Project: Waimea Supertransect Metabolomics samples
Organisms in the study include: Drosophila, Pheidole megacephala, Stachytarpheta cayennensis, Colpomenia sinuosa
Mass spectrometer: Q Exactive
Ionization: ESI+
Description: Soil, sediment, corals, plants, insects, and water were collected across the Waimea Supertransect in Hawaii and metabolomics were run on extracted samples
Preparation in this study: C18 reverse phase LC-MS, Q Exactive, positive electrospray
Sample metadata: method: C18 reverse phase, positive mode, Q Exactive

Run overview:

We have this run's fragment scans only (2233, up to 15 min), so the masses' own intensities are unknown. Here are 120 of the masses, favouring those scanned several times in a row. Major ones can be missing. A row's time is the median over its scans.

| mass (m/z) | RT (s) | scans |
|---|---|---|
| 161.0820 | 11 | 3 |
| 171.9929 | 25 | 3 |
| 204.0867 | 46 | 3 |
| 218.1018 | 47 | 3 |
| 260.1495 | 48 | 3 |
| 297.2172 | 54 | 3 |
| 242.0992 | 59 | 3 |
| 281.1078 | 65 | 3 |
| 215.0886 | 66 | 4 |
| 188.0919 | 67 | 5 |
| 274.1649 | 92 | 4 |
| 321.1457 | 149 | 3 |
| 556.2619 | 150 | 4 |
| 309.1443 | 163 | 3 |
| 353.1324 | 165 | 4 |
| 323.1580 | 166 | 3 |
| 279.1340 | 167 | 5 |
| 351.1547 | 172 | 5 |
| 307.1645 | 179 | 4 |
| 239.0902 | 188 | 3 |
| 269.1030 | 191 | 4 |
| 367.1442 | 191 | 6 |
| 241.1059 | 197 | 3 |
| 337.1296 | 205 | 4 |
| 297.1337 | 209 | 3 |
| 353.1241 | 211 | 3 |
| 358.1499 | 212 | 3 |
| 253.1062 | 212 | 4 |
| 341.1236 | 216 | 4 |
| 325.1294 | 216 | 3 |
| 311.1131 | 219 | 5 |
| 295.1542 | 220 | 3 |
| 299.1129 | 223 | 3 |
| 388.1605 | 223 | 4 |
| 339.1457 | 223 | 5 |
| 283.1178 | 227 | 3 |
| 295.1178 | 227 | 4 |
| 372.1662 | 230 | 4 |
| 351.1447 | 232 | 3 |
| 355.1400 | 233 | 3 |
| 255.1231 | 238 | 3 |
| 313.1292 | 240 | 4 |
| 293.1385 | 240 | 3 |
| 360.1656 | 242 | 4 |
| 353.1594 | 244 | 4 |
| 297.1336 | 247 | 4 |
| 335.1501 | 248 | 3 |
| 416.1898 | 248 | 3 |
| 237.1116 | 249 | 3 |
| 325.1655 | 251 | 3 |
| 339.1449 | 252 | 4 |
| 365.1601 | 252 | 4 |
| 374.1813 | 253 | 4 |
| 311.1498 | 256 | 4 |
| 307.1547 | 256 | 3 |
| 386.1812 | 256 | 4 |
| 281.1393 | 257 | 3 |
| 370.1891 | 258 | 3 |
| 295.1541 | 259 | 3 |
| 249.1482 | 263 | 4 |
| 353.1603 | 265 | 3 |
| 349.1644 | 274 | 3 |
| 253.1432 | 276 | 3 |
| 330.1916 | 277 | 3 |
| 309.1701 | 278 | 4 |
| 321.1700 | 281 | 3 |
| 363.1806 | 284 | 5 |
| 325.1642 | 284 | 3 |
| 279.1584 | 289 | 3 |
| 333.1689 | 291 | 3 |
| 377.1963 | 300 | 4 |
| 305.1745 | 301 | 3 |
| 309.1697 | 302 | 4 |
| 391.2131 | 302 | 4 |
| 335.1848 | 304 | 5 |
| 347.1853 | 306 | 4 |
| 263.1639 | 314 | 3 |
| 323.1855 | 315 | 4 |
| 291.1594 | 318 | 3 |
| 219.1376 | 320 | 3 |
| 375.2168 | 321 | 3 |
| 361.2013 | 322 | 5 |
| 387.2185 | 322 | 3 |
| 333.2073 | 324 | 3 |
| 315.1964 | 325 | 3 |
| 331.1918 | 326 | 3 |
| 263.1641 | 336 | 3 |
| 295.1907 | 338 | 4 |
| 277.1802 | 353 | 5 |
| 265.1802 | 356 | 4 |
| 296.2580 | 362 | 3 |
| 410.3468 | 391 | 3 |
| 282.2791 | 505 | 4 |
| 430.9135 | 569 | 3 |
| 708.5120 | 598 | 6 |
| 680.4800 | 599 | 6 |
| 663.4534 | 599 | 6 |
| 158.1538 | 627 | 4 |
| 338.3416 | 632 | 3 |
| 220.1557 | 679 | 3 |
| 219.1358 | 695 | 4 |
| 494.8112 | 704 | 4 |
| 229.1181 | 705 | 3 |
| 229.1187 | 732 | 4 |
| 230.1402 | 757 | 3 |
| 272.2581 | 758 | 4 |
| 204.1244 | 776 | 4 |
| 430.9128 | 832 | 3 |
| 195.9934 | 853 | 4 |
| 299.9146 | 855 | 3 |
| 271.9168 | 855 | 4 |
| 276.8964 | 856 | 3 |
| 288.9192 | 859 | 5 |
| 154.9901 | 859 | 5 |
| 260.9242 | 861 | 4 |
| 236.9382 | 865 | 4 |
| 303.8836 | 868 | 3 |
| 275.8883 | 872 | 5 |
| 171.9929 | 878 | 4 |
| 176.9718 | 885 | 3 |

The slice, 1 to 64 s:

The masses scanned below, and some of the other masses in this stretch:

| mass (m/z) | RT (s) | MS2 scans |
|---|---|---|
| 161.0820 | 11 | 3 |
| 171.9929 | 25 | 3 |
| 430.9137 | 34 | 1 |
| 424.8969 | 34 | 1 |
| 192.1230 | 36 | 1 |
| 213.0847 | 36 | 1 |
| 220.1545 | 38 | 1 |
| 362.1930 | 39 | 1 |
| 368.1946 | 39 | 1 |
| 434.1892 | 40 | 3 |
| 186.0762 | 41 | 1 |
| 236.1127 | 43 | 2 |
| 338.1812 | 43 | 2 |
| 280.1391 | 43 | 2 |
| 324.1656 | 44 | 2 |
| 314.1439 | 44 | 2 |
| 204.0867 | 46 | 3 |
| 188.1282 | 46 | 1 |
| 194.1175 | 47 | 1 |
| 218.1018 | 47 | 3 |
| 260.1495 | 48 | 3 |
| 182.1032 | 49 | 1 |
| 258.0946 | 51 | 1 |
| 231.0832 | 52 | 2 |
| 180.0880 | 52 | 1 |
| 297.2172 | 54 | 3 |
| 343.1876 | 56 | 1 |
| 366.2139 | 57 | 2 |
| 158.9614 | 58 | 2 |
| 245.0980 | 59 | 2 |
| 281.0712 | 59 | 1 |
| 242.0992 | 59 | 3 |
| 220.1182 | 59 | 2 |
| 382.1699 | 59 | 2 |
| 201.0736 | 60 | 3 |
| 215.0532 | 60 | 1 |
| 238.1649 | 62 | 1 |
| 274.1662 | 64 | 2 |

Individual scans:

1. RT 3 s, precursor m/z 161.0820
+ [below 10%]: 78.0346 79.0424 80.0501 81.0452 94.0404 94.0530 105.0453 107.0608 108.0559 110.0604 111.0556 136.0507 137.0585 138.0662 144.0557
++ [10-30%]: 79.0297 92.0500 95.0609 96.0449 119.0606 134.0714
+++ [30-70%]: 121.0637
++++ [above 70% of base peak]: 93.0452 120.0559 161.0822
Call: Ion formula C8H9N4+; adduct and structure open.
Peak formulas, by exact mass: 161.0822 C8H9N4+ (precursor) | 134.0714 C7H8N3+ loss of HCN | 121.0637 C6H7N3+• | 120.0559 C6H6N3+ loss of C2H3N | 119.0606 C7H7N2+ loss of CH2N2 | 108.0559 C5H6N3+ loss of C3H3N | 107.0608 C6H7N2+ loss of C2H2N2 | 105.0453 C6H5N2+ loss of C2H4N2 | 95.0609 C5H7N2+ loss of C3H2N2 | 94.0404 C4H4N3+ loss of C4H5N | 93.0452 C5H5N2+ loss of C3H4N2 | 92.0500 C6H6N+ loss of C2H3N3 | 79.0297 C4H3N2+ loss of C4H6N2

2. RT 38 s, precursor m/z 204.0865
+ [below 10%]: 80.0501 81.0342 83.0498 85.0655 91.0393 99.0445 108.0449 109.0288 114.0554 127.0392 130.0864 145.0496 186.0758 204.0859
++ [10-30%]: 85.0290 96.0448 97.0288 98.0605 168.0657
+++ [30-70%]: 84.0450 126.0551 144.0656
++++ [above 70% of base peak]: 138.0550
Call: Ion formula C8H14NO5+; adduct and structure open. Likely class: Organooxygen compounds. May be an in-source fragment.
Peak formulas, by exact mass: 204.0859 C8H14NO5+ (precursor) | 186.0758 C8H12NO4+ loss of H2O | 168.0657 C8H10NO3+ loss of 2 H2O | 144.0656 C6H10NO3+ loss of C2H4O2 | 138.0550 C7H8NO2+ | 127.0392 C6H7O3+ loss of C2H7NO2 | 126.0551 C6H8NO2+ loss of C2H6O3 | 109.0288 C6H5O2+ | 98.0605 C5H8NO+ | 97.0288 C5H5O2+ | 96.0448 C5H6NO+ | 85.0290 C4H5O2+ | 84.0450 C4H6NO+

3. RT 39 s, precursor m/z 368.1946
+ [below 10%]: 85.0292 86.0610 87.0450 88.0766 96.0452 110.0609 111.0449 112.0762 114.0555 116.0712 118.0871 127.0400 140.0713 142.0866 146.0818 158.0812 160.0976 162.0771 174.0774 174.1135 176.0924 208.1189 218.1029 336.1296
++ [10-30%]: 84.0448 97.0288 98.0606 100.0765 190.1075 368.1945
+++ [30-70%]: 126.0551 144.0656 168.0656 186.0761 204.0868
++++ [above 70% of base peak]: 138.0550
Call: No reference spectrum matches. No confident formula. Low-mass fragments fit 174.1135 C8H16NO3+, 160.0976 C7H14NO3+, 144.0656 C6H10NO3+, 140.0713 C7H10NO2+, 116.0712 C5H10NO2+, 114.0555 C5H8NO2+, 111.0449 C6H7O2+, 110.0609 C6H8NO+, 100.0765 C5H10NO+, 98.0606 C5H8NO+, 96.0452 C5H6NO+, 88.0766 C4H10NO+, 86.0610 C4H8NO+, 85.0292 C4H5O2+, 84.0448 C4H6NO+. Often a marker: 84.0448 (glutamate or glutamine fragment); isomers are possible.

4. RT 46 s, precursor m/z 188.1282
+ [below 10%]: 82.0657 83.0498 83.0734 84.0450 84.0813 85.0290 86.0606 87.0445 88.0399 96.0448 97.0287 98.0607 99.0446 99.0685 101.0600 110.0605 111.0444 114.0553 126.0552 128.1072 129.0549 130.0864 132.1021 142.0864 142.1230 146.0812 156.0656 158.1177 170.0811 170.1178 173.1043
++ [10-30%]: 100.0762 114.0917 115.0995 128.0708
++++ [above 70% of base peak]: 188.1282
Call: Ion formula C9H18NO3+; adduct and structure open.
Peak formulas, by exact mass: 188.1282 C9H18NO3+ (precursor) | 170.1178 C9H16NO2+ loss of H2O | 158.1177 C8H16NO2+ loss of CH2O | 146.0812 C6H12NO3+ loss of C3H6 | 142.1230 C8H16NO+ loss of CH2O2 | 142.0864 C7H12NO2+ loss of C2H6O | 132.1021 C6H14NO2+ loss of C3H4O | 130.0864 C6H12NO2+ loss of C3H6O | 129.0549 C6H9O3+ loss of C3H9N | 128.1072 C7H14NO+ loss of C2H4O2 | 128.0708 C6H10NO2+ loss of C3H8O | 126.0552 C6H8NO2+ | 114.0917 C6H12NO+ loss of C3H6O2 | 114.0553 C5H8NO2+ loss of C4H10O | 111.0444 C6H7O2+ | 110.0605 C6H8NO+ | 101.0600 C5H9O2+ loss of C4H9NO | 100.0762 C5H10NO+ loss of C4H8O2 | 99.0446 C5H7O2+ loss of C4H11NO | 98.0607 C5H8NO+ loss of C4H10O2 | 97.0287 C5H5O2+ | 96.0448 C5H6NO+ | 88.0399 C3H6NO2+ | 87.0445 C4H7O2+ | 86.0606 C4H8NO+ | 85.0290 C4H5O2+ | 84.0813 C5H10N+ | 84.0450 C4H6NO+ | 83.0498 C5H7O+ | 82.0657 C5H8N+

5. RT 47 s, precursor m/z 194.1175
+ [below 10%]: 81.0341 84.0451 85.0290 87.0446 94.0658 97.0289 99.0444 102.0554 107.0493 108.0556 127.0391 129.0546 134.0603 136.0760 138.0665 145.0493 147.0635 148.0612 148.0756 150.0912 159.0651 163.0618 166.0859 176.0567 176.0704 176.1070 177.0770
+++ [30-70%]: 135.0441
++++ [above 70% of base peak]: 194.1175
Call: Ion formula C11H16NO2+; adduct and structure open.
Peak formulas, by exact mass: 194.1175 C11H16NO2+ (precursor) | 176.1070 C11H14NO+ loss of H2O | 166.0859 C9H12NO2+ loss of C2H4 | 135.0441 C8H7O2+ loss of C3H9N | 107.0493 C7H7O+ loss of C4H9NO | 99.0444 C5H7O2+ loss of C6H9N | 97.0289 C5H5O2+ loss of C6H11N | 85.0290 C4H5O2+

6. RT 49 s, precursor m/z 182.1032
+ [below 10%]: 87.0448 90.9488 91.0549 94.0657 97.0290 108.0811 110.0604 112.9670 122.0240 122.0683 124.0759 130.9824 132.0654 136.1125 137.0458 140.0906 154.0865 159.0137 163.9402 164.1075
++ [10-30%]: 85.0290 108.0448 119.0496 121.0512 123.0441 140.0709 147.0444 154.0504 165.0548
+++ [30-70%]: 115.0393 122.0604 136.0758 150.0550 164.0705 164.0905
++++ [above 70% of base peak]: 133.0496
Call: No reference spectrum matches. No confident formula.

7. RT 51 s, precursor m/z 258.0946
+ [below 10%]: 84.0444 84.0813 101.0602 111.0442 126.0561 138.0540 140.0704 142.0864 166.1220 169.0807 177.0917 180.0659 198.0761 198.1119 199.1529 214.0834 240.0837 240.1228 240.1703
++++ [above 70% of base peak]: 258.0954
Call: [M+Na]+ of C9H17NO6; probably Methyl 2-acetamido-2-deoxy-glucopyranoside, COC1OC(CO)C(O)C(O)C1NC(C)=O or a near isomer. Likely class: Organooxygen compounds. This ion alone may not settle the call.
Peak formulas, by exact mass: 258.0954 C9H17NNaO6+ (precursor) | 240.0837 C9H15NNaO5+ loss of H2O | 198.0761 C9H12NO4+ | 180.0659 C9H10NO3+ | 142.0864 C7H12NO2+ | 140.0704 C7H10NO2+ | 126.0561 C6H8NO2+ | 111.0442 C6H7O2+ | 101.0602 C5H9O2+ | 84.0813 C5H10N+ | 84.0444 C4H6NO+

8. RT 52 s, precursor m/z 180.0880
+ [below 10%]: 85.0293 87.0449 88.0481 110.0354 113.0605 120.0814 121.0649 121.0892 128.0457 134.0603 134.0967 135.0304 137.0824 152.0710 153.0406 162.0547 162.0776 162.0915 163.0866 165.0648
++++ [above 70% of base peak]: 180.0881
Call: C7H10N5O+; most likely C7H9N5O as [M+H]+. No structure assigned.
Ranked candidates for C7H9N5O [M+H]+: CN(C)c1nc2nc[nH]c2c(=O)[nH]1 (42%) | other (58%)
Peak formulas, by exact mass: 180.0881 C7H10N5O+ (precursor) | 165.0648 C6H7N5O+• | 163.0866 C7H9N5+• | 162.0776 C7H8N5+ loss of H2O | 162.0547 C7H6N4O+• | 137.0824 C6H9N4+ loss of HNCO | 135.0304 C5H3N4O+ loss of C2H7N | 110.0354 C4H4N3O+ loss of C3H6N2

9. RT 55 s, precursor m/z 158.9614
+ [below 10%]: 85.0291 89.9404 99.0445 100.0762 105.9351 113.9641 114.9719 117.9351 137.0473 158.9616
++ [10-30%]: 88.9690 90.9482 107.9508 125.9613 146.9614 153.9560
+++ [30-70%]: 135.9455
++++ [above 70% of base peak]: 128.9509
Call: Likely salt cluster ion.

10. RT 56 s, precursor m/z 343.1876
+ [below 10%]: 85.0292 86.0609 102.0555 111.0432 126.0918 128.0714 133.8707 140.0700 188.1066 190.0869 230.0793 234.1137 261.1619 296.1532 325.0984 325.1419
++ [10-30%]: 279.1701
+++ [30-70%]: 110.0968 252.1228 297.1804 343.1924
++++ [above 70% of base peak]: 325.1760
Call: Ion formula probably C16H27N2O6+.
Peak formulas, by exact mass: 325.1760 C16H25N2O5+ loss of H2O | 297.1804 C15H25N2O4+ loss of CH2O2 | 279.1701 C15H23N2O3+ loss of CH2O2 + H2O | 252.1228 C13H18NO4+ loss of C3H9NO2 | 234.1137 C13H16NO3+ | 188.1066 C12H14NO+ | 128.0714 C6H10NO2+ | 110.0968 C7H12N+ | 102.0555 C4H8NO2+ | 85.0292 C4H5O2+

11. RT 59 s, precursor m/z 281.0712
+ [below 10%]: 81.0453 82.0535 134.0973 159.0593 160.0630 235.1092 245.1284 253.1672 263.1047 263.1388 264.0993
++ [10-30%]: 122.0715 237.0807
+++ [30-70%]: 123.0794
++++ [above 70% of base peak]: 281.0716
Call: Ion formula probably C11H13N4O3S+.
Peak formulas, by exact mass: 281.0716 C11H13N4O3S+ (precursor) | 237.0807 C10H13N4OS+ loss of CO2 | 134.0973 C9H12N+ | 123.0794 C6H9N3+• | 122.0715 C6H8N3+ | 81.0453 C4H5N2+

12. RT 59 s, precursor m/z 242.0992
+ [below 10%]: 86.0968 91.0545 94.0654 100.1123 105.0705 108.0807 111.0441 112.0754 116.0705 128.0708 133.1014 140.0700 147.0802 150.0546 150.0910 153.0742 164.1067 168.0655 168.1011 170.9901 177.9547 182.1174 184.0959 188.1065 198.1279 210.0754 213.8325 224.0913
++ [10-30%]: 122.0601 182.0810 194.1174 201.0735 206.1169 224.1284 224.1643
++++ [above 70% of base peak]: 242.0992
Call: Ion formula probably C9H17NNaO5+. A better scan would help confirm this.
Peak formulas, by exact mass: 242.0992 C9H17NNaO5+ (precursor) | 224.0913 C9H15NNaO4+ loss of H2O | 210.0754 C8H13NNaO4+ loss of CH4O | 201.0735 C7H14NaO5+ loss of C2H3N | 184.0959 C7H15NNaO3+ loss of C2H2O2 | 182.0810 C9H12NO3+ | 168.0655 C8H10NO3+ | 150.0910 C9H12NO+ | 150.0546 C8H8NO2+ | 128.0708 C6H10NO2+ | 122.0601 C7H8NO+ | 116.0705 C5H10NO2+ | 112.0754 C6H10NO+ | 111.0441 C6H7O2+ | 108.0807 C7H10N+ | 105.0705 C8H9+ | 100.1123 C6H14N+ | 94.0654 C6H8N+ | 91.0545 C7H7+ | 86.0968 C5H12N+

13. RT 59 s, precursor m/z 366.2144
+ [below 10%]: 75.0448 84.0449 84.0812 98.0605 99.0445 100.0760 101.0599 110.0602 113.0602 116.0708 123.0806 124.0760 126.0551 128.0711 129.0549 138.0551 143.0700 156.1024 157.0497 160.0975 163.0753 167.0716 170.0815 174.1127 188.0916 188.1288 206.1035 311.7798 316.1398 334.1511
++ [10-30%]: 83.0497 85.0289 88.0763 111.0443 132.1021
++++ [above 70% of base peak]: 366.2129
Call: Ion formula probably C16H32NO8+.
Peak formulas, by exact mass: 366.2129 C16H32NO8+ (precursor) | 206.1035 C8H16NO5+ | 188.1288 C9H18NO3+ | 188.0916 C8H14NO4+ | 174.1127 C8H16NO3+ | 170.0815 C8H12NO3+ | 167.0716 C9H11O3+ | 163.0753 C10H11O2+ | 160.0975 C7H14NO3+ | 157.0497 C7H9O4+ | 156.1024 C8H14NO2+ | 143.0700 C7H11O3+ | 138.0551 C7H8NO2+ | 132.1021 C6H14NO2+ | 129.0549 C6H9O3+ | 128.0711 C6H10NO2+ | 126.0551 C6H8NO2+ | 124.0760 C7H10NO+ | 123.0806 C8H11O+ | 116.0708 C5H10NO2+ | 113.0602 C6H9O2+ | 111.0443 C6H7O2+ | 110.0602 C6H8NO+ | 101.0599 C5H9O2+ | 100.0760 C5H10NO+ | 99.0445 C5H7O2+ | 98.0605 C5H8NO+ | 88.0763 C4H10NO+ | 85.0289 C4H5O2+ | 84.0812 C5H10N+ | 84.0449 C4H6NO+ | 83.0497 C5H7O+ | 75.0448 C3H7O2+

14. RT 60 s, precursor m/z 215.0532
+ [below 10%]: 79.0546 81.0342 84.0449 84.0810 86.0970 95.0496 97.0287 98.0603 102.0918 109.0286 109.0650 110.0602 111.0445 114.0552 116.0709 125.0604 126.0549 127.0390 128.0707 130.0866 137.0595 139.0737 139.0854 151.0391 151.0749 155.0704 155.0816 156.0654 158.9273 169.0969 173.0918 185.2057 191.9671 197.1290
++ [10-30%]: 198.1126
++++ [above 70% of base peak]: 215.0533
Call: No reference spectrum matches. No confident formula. Low-mass fragments fit 84.0449 C4H6NO+. Often a marker: 84.0449 (glutamate or glutamine fragment); isomers are possible.

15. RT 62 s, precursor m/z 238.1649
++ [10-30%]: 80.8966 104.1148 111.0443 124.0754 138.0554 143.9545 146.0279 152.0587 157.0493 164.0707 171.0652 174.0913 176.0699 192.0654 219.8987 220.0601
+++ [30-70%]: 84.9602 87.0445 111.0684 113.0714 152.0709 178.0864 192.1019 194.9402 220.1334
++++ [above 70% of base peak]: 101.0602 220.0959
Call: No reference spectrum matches. No confident formula. Low-mass fragments fit 113.0714 C5H9N2O+.

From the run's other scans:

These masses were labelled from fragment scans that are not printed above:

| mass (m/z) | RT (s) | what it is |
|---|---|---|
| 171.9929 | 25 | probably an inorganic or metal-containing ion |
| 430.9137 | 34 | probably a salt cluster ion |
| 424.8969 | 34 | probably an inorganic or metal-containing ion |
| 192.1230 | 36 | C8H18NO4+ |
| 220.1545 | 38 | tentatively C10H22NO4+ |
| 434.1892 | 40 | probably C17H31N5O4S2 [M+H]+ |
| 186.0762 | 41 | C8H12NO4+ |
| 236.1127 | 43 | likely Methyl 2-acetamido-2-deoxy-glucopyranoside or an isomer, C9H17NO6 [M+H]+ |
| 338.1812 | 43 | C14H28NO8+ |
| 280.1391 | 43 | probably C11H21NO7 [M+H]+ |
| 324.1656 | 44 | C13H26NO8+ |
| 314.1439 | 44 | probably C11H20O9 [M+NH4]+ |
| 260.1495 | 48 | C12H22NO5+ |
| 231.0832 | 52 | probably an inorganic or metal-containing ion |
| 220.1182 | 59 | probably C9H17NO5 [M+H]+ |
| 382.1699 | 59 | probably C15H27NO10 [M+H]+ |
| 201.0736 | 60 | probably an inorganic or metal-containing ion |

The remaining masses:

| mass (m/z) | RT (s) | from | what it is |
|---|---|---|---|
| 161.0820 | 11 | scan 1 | C8H9N4+ |
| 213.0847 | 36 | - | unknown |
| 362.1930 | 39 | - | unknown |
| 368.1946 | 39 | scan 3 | unknown |
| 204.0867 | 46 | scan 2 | C8H14NO5+ |
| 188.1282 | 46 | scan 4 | C9H18NO3+ |
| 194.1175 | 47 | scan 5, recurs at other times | C11H16NO2+ (perhaps background, or a peak's tail) |
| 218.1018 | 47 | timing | probably [M+H-H2O]+ of the molecule that gives 236.1127 (likely Methyl 2-acetamido-2-deoxy-glucopyranoside or an isomer) |
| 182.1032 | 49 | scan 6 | unknown |
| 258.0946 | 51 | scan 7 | likely Methyl 2-acetamido-2-deoxy-glucopyranoside or an isomer, C9H17NO6 [M+Na]+ |
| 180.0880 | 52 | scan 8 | probably C7H9N5O [M+H]+ |
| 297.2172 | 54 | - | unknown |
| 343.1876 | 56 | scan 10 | tentatively C16H27N2O6+ |
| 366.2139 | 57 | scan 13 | tentatively C16H32NO8+ |
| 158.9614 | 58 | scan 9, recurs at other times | probably a salt cluster ion (perhaps background, or a peak's tail) |
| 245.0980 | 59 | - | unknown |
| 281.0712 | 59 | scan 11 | tentatively C11H13N4O3S+ |
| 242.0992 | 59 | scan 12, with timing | probably [M+Na]+ of the molecule that gives 220.1182 (C9H17NO5) |
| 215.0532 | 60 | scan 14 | unknown |
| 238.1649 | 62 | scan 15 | unknown |
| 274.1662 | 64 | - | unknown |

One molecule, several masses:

- At 43 s, 2 masses probably come from one molecule, likely Methyl 2-acetamido-2-deoxy-glucopyranoside or an isomer (C9H17NO6): 236.1127 [M+H]+ and 218.1018 [M+H-H2O]+.
- At 59 s, 2 masses probably come from one molecule, C9H17NO5: 220.1182 [M+H]+ and 242.0992 [M+Na]+.